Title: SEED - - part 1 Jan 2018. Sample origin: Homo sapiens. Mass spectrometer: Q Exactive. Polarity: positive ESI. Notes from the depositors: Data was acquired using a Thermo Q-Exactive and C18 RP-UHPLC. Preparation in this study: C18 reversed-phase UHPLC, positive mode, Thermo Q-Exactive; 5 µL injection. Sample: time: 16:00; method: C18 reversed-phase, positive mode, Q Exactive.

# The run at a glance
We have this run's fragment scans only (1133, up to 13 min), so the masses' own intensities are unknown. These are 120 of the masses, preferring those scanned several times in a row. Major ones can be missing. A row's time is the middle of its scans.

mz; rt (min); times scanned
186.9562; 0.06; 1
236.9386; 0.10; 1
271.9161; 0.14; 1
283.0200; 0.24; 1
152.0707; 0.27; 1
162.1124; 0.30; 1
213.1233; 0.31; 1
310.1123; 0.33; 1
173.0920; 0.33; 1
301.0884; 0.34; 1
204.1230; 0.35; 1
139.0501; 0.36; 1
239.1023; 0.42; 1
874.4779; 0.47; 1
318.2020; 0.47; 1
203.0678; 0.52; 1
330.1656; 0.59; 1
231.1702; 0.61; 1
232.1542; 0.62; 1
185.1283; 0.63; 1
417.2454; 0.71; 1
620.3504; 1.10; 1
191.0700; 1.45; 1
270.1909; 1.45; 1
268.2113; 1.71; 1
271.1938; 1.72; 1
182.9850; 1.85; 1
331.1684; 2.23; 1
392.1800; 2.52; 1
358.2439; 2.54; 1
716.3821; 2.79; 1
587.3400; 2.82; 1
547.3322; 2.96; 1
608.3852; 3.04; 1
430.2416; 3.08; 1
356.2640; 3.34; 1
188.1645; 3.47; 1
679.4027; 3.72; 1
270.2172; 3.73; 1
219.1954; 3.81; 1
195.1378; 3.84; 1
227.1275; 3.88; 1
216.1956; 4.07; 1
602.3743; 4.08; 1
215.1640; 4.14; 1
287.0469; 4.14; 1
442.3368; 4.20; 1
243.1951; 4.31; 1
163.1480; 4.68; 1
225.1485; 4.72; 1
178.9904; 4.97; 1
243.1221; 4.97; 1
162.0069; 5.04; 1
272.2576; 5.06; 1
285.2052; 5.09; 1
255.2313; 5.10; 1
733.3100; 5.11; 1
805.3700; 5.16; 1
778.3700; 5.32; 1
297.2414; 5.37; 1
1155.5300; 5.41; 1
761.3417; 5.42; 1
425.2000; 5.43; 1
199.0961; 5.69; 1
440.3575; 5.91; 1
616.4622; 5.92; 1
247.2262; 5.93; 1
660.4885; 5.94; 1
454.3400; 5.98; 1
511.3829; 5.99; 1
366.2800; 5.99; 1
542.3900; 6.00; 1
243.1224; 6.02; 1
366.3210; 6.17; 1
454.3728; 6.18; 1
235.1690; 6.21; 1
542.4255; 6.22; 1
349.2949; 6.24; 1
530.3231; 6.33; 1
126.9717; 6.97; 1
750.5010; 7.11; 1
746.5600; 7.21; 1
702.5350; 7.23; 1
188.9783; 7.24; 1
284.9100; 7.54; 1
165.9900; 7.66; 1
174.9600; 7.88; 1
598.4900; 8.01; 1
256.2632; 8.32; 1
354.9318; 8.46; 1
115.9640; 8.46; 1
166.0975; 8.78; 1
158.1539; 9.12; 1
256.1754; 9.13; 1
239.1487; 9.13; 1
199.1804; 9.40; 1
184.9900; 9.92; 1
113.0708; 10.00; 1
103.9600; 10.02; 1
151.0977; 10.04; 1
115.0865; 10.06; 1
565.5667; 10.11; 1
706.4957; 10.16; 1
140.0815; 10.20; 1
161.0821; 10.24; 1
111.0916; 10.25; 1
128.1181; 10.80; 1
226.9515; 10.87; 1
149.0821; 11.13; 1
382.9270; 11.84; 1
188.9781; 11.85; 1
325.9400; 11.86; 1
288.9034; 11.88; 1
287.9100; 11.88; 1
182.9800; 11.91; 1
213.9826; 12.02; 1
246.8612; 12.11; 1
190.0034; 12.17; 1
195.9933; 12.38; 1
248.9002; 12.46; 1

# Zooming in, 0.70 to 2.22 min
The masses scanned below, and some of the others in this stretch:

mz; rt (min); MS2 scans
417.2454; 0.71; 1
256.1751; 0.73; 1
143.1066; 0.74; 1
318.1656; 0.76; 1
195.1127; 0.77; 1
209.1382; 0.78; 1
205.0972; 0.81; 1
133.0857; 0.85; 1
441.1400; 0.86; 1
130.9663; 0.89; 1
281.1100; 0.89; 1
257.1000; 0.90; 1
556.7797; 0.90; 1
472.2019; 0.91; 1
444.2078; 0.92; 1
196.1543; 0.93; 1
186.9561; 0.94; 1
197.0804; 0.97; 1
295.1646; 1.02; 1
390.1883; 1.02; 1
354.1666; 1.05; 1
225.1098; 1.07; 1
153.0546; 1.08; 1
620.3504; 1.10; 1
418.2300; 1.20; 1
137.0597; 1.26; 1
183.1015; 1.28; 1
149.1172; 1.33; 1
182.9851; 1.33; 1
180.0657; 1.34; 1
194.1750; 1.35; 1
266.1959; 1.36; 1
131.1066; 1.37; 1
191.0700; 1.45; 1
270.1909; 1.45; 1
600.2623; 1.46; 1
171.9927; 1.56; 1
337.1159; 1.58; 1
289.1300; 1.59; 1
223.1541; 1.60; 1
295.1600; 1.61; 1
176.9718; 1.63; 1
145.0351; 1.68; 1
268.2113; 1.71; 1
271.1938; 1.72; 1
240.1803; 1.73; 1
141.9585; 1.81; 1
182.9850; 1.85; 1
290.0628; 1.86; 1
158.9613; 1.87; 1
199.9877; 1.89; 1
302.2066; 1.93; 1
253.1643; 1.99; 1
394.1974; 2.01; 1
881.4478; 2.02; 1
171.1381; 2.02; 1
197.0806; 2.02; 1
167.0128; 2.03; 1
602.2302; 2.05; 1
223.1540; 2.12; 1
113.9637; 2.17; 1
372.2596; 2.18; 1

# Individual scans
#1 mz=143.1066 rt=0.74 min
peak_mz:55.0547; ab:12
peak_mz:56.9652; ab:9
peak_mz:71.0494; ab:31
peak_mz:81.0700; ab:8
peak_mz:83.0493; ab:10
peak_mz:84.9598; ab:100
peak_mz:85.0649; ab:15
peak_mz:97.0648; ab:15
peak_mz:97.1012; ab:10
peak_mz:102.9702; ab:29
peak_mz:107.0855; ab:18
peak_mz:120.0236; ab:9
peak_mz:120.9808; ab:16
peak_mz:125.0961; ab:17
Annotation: Ion formula C8H15O2+; adduct and structure open. Much of the strong signal is not assigned to this ion.

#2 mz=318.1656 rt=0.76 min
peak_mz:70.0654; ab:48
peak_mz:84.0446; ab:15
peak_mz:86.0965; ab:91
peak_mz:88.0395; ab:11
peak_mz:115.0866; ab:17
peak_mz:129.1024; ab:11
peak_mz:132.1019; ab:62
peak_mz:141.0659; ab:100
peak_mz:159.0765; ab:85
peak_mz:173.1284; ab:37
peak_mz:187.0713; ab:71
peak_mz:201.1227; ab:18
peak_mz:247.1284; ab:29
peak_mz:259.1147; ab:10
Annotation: Likely formula C13H23N3O6 ([M+H]+, ion C13H24N3O6+).
Assigned peaks: 70.0654 = C4H8N+; 84.0446 = C4H6NO+; 86.0965 = C5H12N+; 88.0395 = C3H6NO2+; 115.0866 = C5H11N2O+; 129.1024 = C6H13N2O+ (loss of C7H11NO5); 132.1019 = C6H14NO2+ (loss of C7H10N2O4); 141.0659 = C6H9N2O2+ (loss of C7H15NO4); 159.0765 = C6H11N2O3+ (loss of C7H13NO3); 173.1284 = C8H17N2O2+ (loss of C5H7NO4); 187.0713 = C7H11N2O4+ (loss of C6H13NO2); 201.1227 = C9H17N2O3+ (loss of C4H7NO3); 247.1284 = C10H19N2O5+ (loss of C3H5NO)

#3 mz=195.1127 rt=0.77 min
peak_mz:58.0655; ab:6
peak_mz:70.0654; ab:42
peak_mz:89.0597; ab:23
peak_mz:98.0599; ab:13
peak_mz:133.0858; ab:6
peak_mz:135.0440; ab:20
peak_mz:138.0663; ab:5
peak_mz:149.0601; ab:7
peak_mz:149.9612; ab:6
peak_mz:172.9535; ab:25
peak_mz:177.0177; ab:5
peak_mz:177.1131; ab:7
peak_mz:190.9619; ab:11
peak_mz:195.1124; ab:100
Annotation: Likely formula C10H14N2O2 ([M+H]+, ion C10H15N2O2+).
Assigned peaks: 58.0655 = C3H8N+ (loss of C7H7NO2); 70.0654 = C4H8N+ (loss of C6H7NO2); 98.0599 = C5H8NO+ (loss of C5H7NO); 135.0440 = C8H7O2+ (loss of C2H8N2); 149.0601 = C9H9O2+ (loss of CH6N2); 195.1124 = C10H15N2O2+ precursor
Possible structures for C10H14N2O2 [M+H]+ (probability): O=C1C2CCCN2C(=O)C2CCCN12, p=0.48; C=CCC1NC(=O)C2CCCN2C1=O, p=0.03; something else, p=0.49

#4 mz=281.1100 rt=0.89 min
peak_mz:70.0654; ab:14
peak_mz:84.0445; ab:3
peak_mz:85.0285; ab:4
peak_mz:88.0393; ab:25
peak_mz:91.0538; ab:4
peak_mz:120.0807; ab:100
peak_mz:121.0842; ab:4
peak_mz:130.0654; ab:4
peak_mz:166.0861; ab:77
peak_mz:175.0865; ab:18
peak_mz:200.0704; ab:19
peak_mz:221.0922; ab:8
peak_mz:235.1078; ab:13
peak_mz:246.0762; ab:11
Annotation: Tentatively Asp-Phe, NC(CC(=O)O)C(=O)NC(Cc1ccccc1)C(=O)O or a related isomer (C13H16N2O5, [M+H]+).
Assigned peaks: 70.0654 = C4H8N+; 85.0285 = C4H5O2+ (loss of C9H12N2O3); 88.0393 = C3H6NO2+ (loss of C10H11NO3); 91.0538 = C7H7+ (loss of C6H10N2O5); 120.0807 = C8H10N+ (loss of C5H7NO5); 130.0654 = C9H8N+ (loss of C4H9NO5); 166.0861 = C9H12NO2+ (loss of C4H5NO3); 175.0865 = C10H11N2O+ (loss of C3H6O4); 200.0704 = C12H10NO2+; 221.0922 = C11H13N2O3+ (loss of C2H4O2); 235.1078 = C12H15N2O3+ (loss of CH2O2); 246.0762 = C13H12NO4+ (loss of H2O + NH3)

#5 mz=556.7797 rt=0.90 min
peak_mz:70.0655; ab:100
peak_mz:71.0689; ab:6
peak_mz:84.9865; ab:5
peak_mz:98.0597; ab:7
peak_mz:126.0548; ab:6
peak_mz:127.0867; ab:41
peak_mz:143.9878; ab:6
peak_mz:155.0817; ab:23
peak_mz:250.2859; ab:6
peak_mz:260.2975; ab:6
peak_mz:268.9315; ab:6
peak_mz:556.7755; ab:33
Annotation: Fragments with one fitting formula: 155.0817 C7H11N2O2+, 127.0867 C6H11N2O+, 126.0548 C6H8NO2+, 70.0655 C4H8N+. Commonly read as 70.0655 (proline immonium), though other structures fit. No confident formula. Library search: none.

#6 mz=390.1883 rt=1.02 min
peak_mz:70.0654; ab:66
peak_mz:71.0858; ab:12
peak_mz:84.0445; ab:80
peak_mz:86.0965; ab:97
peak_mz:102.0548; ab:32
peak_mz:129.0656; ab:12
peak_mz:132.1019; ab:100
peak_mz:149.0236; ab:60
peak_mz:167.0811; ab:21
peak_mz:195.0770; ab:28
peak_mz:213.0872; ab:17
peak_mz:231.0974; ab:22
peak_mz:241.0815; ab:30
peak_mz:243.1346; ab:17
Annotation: Tentatively Glu-Glu-Leu, CC(C)CC(NC(=O)C(CCC(=O)O)NC(=O)C(N)CCC(=O)O)C(=O)O or a related isomer (C16H27N3O8, [M+H]+). Class: Polypeptides.
Assigned peaks: 70.0654 = C4H8N+; 71.0858 = C5H11+; 84.0445 = C4H6NO+; 86.0965 = C5H12N+; 102.0548 = C4H8NO2+; 129.0656 = C5H9N2O2+; 132.1019 = C6H14NO2+; 149.0236 = C8H5O3+; 167.0811 = C8H11N2O2+; 195.0770 = C9H11N2O3+ (loss of C7H17NO5); 213.0872 = C9H13N2O4+ (loss of C7H15NO4); 231.0974 = C9H15N2O5+ (loss of C7H13NO3); 241.0815 = C10H13N2O5+ (loss of C6H15NO3); 243.1346 = C11H19N2O4+ (loss of C5H9NO4)
Possible structures for C16H27N3O8 [M+H]+ (probability): Glu-Glu-Leu, CC(C)CC(NC(=O)C(CCC(=O)O)NC(=O)C(N)CCC(=O)O)C(=O)O, p=0.34; Glu-Glu-Ile, CCC(C)C(NC(=O)C(CCC(=O)O)NC(=O)C(N)CCC(=O)O)C(=O)O, p=0.10; something else, p=0.56

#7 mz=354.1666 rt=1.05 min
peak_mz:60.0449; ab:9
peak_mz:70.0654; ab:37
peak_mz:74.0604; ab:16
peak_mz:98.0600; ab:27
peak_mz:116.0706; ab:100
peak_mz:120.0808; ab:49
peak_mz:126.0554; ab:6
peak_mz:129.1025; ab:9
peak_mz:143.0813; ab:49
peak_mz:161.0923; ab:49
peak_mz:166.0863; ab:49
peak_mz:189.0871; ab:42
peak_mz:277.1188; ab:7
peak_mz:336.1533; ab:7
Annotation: [M+H]+ of C16H23N3O6; probably Ser-Thr-Phe, CC(O)C(NC(=O)C(N)CO)C(=O)NC(Cc1ccccc1)C(=O)O or a near isomer. Class: Polypeptides.
Assigned peaks: 60.0449 = C2H6NO+; 70.0654 = C4H8N+; 74.0604 = C3H8NO+; 98.0600 = C5H8NO+; 116.0706 = C5H10NO2+; 120.0808 = C8H10N+; 126.0554 = C6H8NO2+; 129.1025 = C6H13N2O+; 143.0813 = C6H11N2O2+; 161.0923 = C6H13N2O3+ (loss of C10H11NO3); 166.0863 = C9H12NO2+ (loss of C7H12N2O4); 189.0871 = C7H13N2O4+ (loss of C9H11NO2); 277.1188 = C14H17N2O4+ (loss of C2H7NO2)

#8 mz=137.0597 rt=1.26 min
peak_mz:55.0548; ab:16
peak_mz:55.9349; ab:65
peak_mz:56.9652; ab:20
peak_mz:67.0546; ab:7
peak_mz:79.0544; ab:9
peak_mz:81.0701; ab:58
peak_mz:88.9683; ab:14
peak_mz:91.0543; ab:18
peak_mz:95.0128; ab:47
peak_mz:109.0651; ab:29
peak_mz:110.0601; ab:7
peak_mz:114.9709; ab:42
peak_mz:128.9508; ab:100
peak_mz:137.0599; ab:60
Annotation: Ion formula C8H9O2+; adduct and structure open.

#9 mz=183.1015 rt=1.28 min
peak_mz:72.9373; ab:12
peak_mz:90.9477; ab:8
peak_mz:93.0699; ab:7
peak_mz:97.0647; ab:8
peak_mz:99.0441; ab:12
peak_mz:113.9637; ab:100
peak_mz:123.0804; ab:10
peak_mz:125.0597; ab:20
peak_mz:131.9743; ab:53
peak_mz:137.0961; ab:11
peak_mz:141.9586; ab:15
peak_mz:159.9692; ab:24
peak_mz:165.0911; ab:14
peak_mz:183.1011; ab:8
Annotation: Likely formula C10H14O3 ([M+H]+, ion C10H15O3+). Much of the strong signal is not assigned to this ion.

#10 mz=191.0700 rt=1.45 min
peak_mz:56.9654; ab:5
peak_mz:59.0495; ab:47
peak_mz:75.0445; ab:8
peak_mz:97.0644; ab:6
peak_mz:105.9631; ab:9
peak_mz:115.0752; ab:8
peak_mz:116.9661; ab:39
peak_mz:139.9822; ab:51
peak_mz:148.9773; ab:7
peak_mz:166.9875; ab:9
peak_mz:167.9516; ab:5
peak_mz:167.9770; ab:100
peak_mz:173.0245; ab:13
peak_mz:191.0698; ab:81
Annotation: Best ion formula, uncertain: C11H11O3+. This spectrum alone may not be enough to confirm it. Much of the strong signal is not assigned to this ion.

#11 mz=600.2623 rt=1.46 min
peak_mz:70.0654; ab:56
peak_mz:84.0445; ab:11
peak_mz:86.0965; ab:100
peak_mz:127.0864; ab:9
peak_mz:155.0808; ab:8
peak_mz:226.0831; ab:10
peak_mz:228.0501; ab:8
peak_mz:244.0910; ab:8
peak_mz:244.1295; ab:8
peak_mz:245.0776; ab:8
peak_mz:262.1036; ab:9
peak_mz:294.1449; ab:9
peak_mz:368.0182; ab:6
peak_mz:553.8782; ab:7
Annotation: Likely formula C24H37N7O11 ([M+H]+, ion C24H38N7O11+). A better scan would help confirm this.
Assigned peaks: 70.0654 = C4H8N+; 84.0445 = C4H6NO+; 86.0965 = C5H12N+; 127.0864 = C6H11N2O+; 155.0808 = C7H11N2O2+; 228.0501 = C9H10NO6+

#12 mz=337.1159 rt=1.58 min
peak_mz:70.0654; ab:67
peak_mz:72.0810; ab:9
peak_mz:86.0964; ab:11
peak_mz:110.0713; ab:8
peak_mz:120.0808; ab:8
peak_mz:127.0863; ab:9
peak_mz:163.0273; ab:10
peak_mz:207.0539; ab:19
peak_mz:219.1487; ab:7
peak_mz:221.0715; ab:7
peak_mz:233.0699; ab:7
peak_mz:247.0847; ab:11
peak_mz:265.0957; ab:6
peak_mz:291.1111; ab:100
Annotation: Precursor loses CH2O2 to 291.1111. Fragments with one fitting formula: 120.0808 C8H10N+, 110.0713 C5H8N3+, 86.0964 C5H12N+, 72.0810 C4H10N+, 70.0654 C4H8N+. Commonly read as 70.0654 (proline immonium), though other structures fit. No confident formula. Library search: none.

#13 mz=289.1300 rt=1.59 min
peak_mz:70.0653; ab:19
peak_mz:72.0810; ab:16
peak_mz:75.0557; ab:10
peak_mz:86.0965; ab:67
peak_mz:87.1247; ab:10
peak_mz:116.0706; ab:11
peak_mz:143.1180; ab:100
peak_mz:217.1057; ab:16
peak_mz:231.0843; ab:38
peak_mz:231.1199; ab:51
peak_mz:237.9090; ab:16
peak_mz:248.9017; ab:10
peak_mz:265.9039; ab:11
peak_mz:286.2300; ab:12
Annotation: Fragments with one fitting formula: 143.1180 C7H15N2O+, 116.0706 C5H10NO2+, 86.0965 C5H12N+, 75.0557 C2H7N2O+, 72.0810 C4H10N+, 70.0653 C4H8N+. Commonly read as 86.0965 (leucine or isoleucine immonium), 70.0653 (proline immonium), though other structures fit. No confident formula. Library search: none.

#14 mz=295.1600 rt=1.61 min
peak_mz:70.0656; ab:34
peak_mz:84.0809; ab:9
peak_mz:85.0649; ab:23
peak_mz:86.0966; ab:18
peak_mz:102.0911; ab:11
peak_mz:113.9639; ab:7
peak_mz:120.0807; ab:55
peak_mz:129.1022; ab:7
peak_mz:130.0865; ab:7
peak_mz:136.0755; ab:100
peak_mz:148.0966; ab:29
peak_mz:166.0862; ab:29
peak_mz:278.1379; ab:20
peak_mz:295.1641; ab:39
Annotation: Fragments with one fitting formula: 148.0966 C6H14NO3+, 136.0755 C8H10NO+, 130.0865 C6H12NO2+, 129.1022 C6H13N2O+, 120.0807 C8H10N+, 102.0911 C5H12NO+, 86.0966 C5H12N+, 85.0649 C5H9O+, 84.0809 C5H10N+, 70.0656 C4H8N+. Commonly read as 136.0755 (tyrosine immonium), 120.0807 (phenylalanine immonium), 86.0966 (leucine or isoleucine immonium), though other structures fit. No confident formula. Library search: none.

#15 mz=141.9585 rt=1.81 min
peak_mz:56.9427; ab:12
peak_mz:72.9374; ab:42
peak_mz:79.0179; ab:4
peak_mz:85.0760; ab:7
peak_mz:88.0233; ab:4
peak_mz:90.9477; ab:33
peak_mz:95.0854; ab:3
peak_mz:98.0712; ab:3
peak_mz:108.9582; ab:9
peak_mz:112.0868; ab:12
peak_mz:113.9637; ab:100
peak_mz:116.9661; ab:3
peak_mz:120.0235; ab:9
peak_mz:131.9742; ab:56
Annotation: Likely inorganic or metal-containing ion.

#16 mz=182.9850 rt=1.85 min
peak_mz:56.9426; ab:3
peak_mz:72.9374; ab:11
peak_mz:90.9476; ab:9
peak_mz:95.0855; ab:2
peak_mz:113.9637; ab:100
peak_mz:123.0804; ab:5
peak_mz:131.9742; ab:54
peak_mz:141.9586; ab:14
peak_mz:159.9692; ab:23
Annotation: Likely inorganic or metal-containing ion.

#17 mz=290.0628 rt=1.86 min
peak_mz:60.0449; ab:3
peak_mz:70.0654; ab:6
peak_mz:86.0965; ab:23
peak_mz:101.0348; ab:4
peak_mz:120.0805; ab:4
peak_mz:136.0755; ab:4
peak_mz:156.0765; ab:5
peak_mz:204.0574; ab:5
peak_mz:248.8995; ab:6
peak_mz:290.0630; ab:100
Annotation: Fragments with one fitting formula: 156.0765 C6H10N3O2+, 136.0755 C8H10NO+, 120.0805 C8H10N+, 101.0348 C3H5N2O2+, 86.0965 C5H12N+, 70.0654 C4H8N+, 60.0449 C2H6NO+. Commonly read as 136.0755 (tyrosine immonium), 120.0805 (phenylalanine immonium), 86.0965 (leucine or isoleucine immonium), though other structures fit. Ranked ion formulas (unconfirmed): C18H12NOS+ 0.37; C9H12N3O8+ 0.10. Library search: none.

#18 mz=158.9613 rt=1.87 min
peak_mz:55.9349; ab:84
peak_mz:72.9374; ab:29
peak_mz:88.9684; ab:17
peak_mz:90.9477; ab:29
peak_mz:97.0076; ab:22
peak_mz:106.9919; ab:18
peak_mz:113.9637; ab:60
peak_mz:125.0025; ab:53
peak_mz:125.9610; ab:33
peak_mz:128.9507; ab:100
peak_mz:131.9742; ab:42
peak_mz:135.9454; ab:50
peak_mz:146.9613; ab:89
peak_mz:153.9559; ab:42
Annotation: Likely salt cluster ion.

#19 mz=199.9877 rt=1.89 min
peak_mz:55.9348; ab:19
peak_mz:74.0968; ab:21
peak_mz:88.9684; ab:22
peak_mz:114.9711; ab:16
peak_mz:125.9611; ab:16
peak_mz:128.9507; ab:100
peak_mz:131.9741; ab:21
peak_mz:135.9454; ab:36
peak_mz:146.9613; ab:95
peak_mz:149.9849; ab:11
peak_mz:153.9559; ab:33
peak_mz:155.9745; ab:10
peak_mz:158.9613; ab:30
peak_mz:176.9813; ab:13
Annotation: Likely inorganic or metal-containing ion.

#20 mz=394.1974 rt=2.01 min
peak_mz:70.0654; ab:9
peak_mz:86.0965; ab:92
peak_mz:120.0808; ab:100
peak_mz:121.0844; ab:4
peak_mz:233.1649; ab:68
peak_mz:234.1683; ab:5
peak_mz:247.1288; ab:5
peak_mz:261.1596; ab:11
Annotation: Tentatively Ile-Phe-Asp, CCC(C)C(N)C(=O)NC(Cc1ccccc1)C(=O)NC(CC(=O)O)C(=O)O or a related isomer (C19H27N3O6, [M+H]+). Class: Carboxylic acids and derivatives.
Assigned peaks: 70.0654 = C4H8N+; 86.0965 = C5H12N+; 120.0808 = C8H10N+; 233.1649 = C14H21N2O+ (loss of C5H7NO5); 247.1288 = C10H19N2O5+ (loss of C9H9NO); 261.1596 = C15H21N2O2+ (loss of C4H7NO4)

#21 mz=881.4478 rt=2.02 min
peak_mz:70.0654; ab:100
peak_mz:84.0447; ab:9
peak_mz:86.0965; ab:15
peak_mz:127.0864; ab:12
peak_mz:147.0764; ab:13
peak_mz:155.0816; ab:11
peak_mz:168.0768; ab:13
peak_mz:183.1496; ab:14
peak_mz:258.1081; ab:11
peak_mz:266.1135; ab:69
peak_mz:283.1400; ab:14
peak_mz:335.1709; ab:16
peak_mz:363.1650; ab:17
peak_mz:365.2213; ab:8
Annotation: Fragments with one fitting formula: 168.0768 C7H10N3O2+, 155.0816 C7H11N2O2+, 147.0764 C5H11N2O3+, 127.0864 C6H11N2O+, 86.0965 C5H12N+, 84.0447 C4H6NO+, 70.0654 C4H8N+. Commonly read as 70.0654 (proline immonium), though other structures fit. No confident formula. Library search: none.

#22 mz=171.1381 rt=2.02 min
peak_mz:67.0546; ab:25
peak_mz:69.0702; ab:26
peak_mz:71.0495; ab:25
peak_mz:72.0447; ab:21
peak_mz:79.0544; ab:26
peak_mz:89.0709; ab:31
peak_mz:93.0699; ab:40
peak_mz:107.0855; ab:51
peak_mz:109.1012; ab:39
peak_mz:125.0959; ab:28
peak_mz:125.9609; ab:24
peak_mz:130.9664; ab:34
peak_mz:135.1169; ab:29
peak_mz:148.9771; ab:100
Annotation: Ion formula C10H19O2+; adduct and structure open.
Assigned peaks: 67.0546 = C5H7+ (loss of C5H12O2); 69.0702 = C5H9+ (loss of C5H10O2); 71.0495 = C4H7O+ (loss of C6H12O); 79.0544 = C6H7+; 93.0699 = C7H9+; 107.0855 = C8H11+; 109.1012 = C8H13+ (loss of C2H6O2); 125.0959 = C8H13O+ (loss of C2H6O); 135.1169 = C10H15+ (loss of 2 H2O)

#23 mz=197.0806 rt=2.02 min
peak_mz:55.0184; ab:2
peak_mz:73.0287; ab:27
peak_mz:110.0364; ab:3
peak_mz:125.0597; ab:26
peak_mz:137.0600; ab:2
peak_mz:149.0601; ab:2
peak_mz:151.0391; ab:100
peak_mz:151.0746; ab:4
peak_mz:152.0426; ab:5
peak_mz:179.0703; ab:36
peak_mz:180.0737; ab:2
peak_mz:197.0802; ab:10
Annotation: Tentatively beta-Hydroxypropiovanillone, COc1cc(C(=O)CCO)ccc1O (C10H12O4, [M+H]+). Class: Organooxygen compounds.
Assigned peaks: 73.0287 = C3H5O2+ (loss of C7H8O2); 125.0597 = C7H9O2+ (loss of C3H4O2); 151.0391 = C8H7O3+ (loss of C2H6O); 151.0746 = C9H11O2+ (loss of CH2O2); 179.0703 = C10H11O3+ (loss of H2O); 197.0802 = C10H13O4+ precursor
Possible structures for C10H12O4 [M+H]+ (probability): beta-Hydroxypropiovanillone, COc1cc(C(=O)CCO)ccc1O, p=0.57; 3-hydroxy-1-(3-hydroxy-4-methoxyphenyl)propan-1-one, COc1ccc(C(=O)CCO)cc1O, p=0.03; something else, p=0.40

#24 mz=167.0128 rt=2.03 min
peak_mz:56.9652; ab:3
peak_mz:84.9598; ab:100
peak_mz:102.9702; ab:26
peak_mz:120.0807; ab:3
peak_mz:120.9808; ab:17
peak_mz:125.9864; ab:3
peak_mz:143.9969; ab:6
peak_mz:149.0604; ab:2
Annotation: Likely inorganic or metal-containing ion.

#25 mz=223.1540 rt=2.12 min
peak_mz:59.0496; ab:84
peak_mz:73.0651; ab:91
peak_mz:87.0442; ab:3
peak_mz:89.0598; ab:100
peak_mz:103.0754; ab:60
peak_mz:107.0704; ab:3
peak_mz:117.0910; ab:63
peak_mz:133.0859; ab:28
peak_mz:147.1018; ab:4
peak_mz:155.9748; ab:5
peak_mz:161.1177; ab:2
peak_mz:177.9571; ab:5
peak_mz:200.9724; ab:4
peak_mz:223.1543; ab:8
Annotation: Likely formula C10H22O5 ([M+H]+, ion C10H23O5+). Class: Organooxygen compounds.
Assigned peaks: 59.0496 = C3H7O+ (loss of C7H16O4); 73.0651 = C4H9O+ (loss of C6H14O4); 89.0598 = C4H9O2+ (loss of C6H14O3); 103.0754 = C5H11O2+ (loss of C5H12O3); 117.0910 = C6H13O2+ (loss of C4H10O3); 133.0859 = C6H13O3+ (loss of C4H10O2); 147.1018 = C7H15O3+ (loss of C3H8O2); 223.1543 = C10H23O5+ precursor

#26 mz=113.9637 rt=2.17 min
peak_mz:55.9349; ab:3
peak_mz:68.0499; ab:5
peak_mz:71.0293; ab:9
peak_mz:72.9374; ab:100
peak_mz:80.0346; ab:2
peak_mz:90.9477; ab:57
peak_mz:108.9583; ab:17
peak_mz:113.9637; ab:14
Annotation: Reads as iron adduct ion (FeC2H4NO+).

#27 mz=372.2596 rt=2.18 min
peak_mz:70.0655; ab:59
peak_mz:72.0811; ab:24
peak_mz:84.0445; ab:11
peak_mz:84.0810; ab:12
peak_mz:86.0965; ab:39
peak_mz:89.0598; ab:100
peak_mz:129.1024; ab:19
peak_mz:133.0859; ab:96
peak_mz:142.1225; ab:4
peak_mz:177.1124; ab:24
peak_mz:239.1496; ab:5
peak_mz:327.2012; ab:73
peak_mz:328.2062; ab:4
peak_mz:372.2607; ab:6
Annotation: Best ion formula, uncertain: C16H38NO8+.
Assigned peaks: 89.0598 = C4H9O2+; 133.0859 = C6H13O3+; 177.1124 = C8H17O4+; 239.1496 = C10H23O6+ (loss of C6H15NO2); 327.2012 = C14H31O8+ (loss of C2H7N); 372.2607 = C16H38NO8+ precursor

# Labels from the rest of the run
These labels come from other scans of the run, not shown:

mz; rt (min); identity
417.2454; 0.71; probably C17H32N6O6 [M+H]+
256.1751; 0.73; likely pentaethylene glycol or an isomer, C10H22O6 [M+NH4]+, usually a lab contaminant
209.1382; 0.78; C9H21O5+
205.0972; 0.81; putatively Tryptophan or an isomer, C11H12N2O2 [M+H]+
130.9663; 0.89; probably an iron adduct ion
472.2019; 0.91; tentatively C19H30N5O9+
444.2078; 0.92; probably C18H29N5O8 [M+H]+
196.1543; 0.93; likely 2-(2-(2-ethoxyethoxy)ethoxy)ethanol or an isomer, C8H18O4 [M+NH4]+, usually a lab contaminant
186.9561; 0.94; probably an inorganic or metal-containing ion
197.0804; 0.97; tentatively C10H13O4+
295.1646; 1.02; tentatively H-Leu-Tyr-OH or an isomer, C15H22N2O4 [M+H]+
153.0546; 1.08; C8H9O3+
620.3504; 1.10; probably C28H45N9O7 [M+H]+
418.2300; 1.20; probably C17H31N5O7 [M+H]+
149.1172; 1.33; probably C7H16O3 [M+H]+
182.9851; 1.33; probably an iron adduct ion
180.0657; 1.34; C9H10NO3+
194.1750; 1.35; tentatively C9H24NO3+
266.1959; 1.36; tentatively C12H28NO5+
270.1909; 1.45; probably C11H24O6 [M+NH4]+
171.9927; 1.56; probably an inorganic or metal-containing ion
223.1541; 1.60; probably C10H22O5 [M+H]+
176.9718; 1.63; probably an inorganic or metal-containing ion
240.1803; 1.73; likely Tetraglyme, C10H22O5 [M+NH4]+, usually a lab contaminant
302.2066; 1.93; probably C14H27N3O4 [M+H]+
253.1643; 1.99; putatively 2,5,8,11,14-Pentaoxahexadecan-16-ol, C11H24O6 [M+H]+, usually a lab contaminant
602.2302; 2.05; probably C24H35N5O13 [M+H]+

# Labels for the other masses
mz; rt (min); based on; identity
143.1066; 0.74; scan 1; probably C8H15O2+ (the spectrum may be mixed)
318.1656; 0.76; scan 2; probably C13H23N3O6 [M+H]+
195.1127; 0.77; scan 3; probably C10H14N2O2 [M+H]+
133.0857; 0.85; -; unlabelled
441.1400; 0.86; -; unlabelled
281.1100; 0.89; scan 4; tentatively Asp-Phe or an isomer, C13H16N2O5 [M+H]+
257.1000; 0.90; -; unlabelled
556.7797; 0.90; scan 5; unlabelled
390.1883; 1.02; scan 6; tentatively Glu-Glu-Leu or an isomer, C16H27N3O8 [M+H]+
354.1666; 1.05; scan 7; likely Ser-Thr-Phe or an isomer, C16H23N3O6 [M+H]+
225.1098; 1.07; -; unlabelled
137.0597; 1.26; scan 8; probably C8H9O2+
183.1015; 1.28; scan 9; probably C10H14O3 [M+H]+ (the spectrum may be mixed)
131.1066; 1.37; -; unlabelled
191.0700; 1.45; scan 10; tentatively C11H11O3+ (the spectrum may be mixed)
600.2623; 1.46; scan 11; probably C24H37N7O11 [M+H]+
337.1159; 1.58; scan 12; unlabelled
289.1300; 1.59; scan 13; unlabelled
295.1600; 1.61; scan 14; unlabelled
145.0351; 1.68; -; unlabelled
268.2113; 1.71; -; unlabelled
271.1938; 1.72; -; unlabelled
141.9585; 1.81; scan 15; probably an inorganic or metal-containing ion
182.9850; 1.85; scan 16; probably an inorganic or metal-containing ion
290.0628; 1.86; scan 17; unlabelled
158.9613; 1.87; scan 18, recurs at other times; probably a salt cluster ion (perhaps background, or a peak's tail)
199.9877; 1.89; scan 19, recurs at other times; probably an inorganic or metal-containing ion (perhaps background, or a peak's tail)
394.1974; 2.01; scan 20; tentatively Ile-Phe-Asp or an isomer, C19H27N3O6 [M+H]+
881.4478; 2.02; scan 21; unlabelled
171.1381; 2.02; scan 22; C10H19O2+
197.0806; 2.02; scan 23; tentatively beta-Hydroxypropiovanillone, C10H12O4 [M+H]+
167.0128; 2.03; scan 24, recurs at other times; probably an inorganic or metal-containing ion (perhaps background, or a peak's tail)
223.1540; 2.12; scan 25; probably C10H22O5 [M+H]+
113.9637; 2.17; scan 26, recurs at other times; probably an iron adduct ion (perhaps background, or a peak's tail)
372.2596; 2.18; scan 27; tentatively C16H38NO8+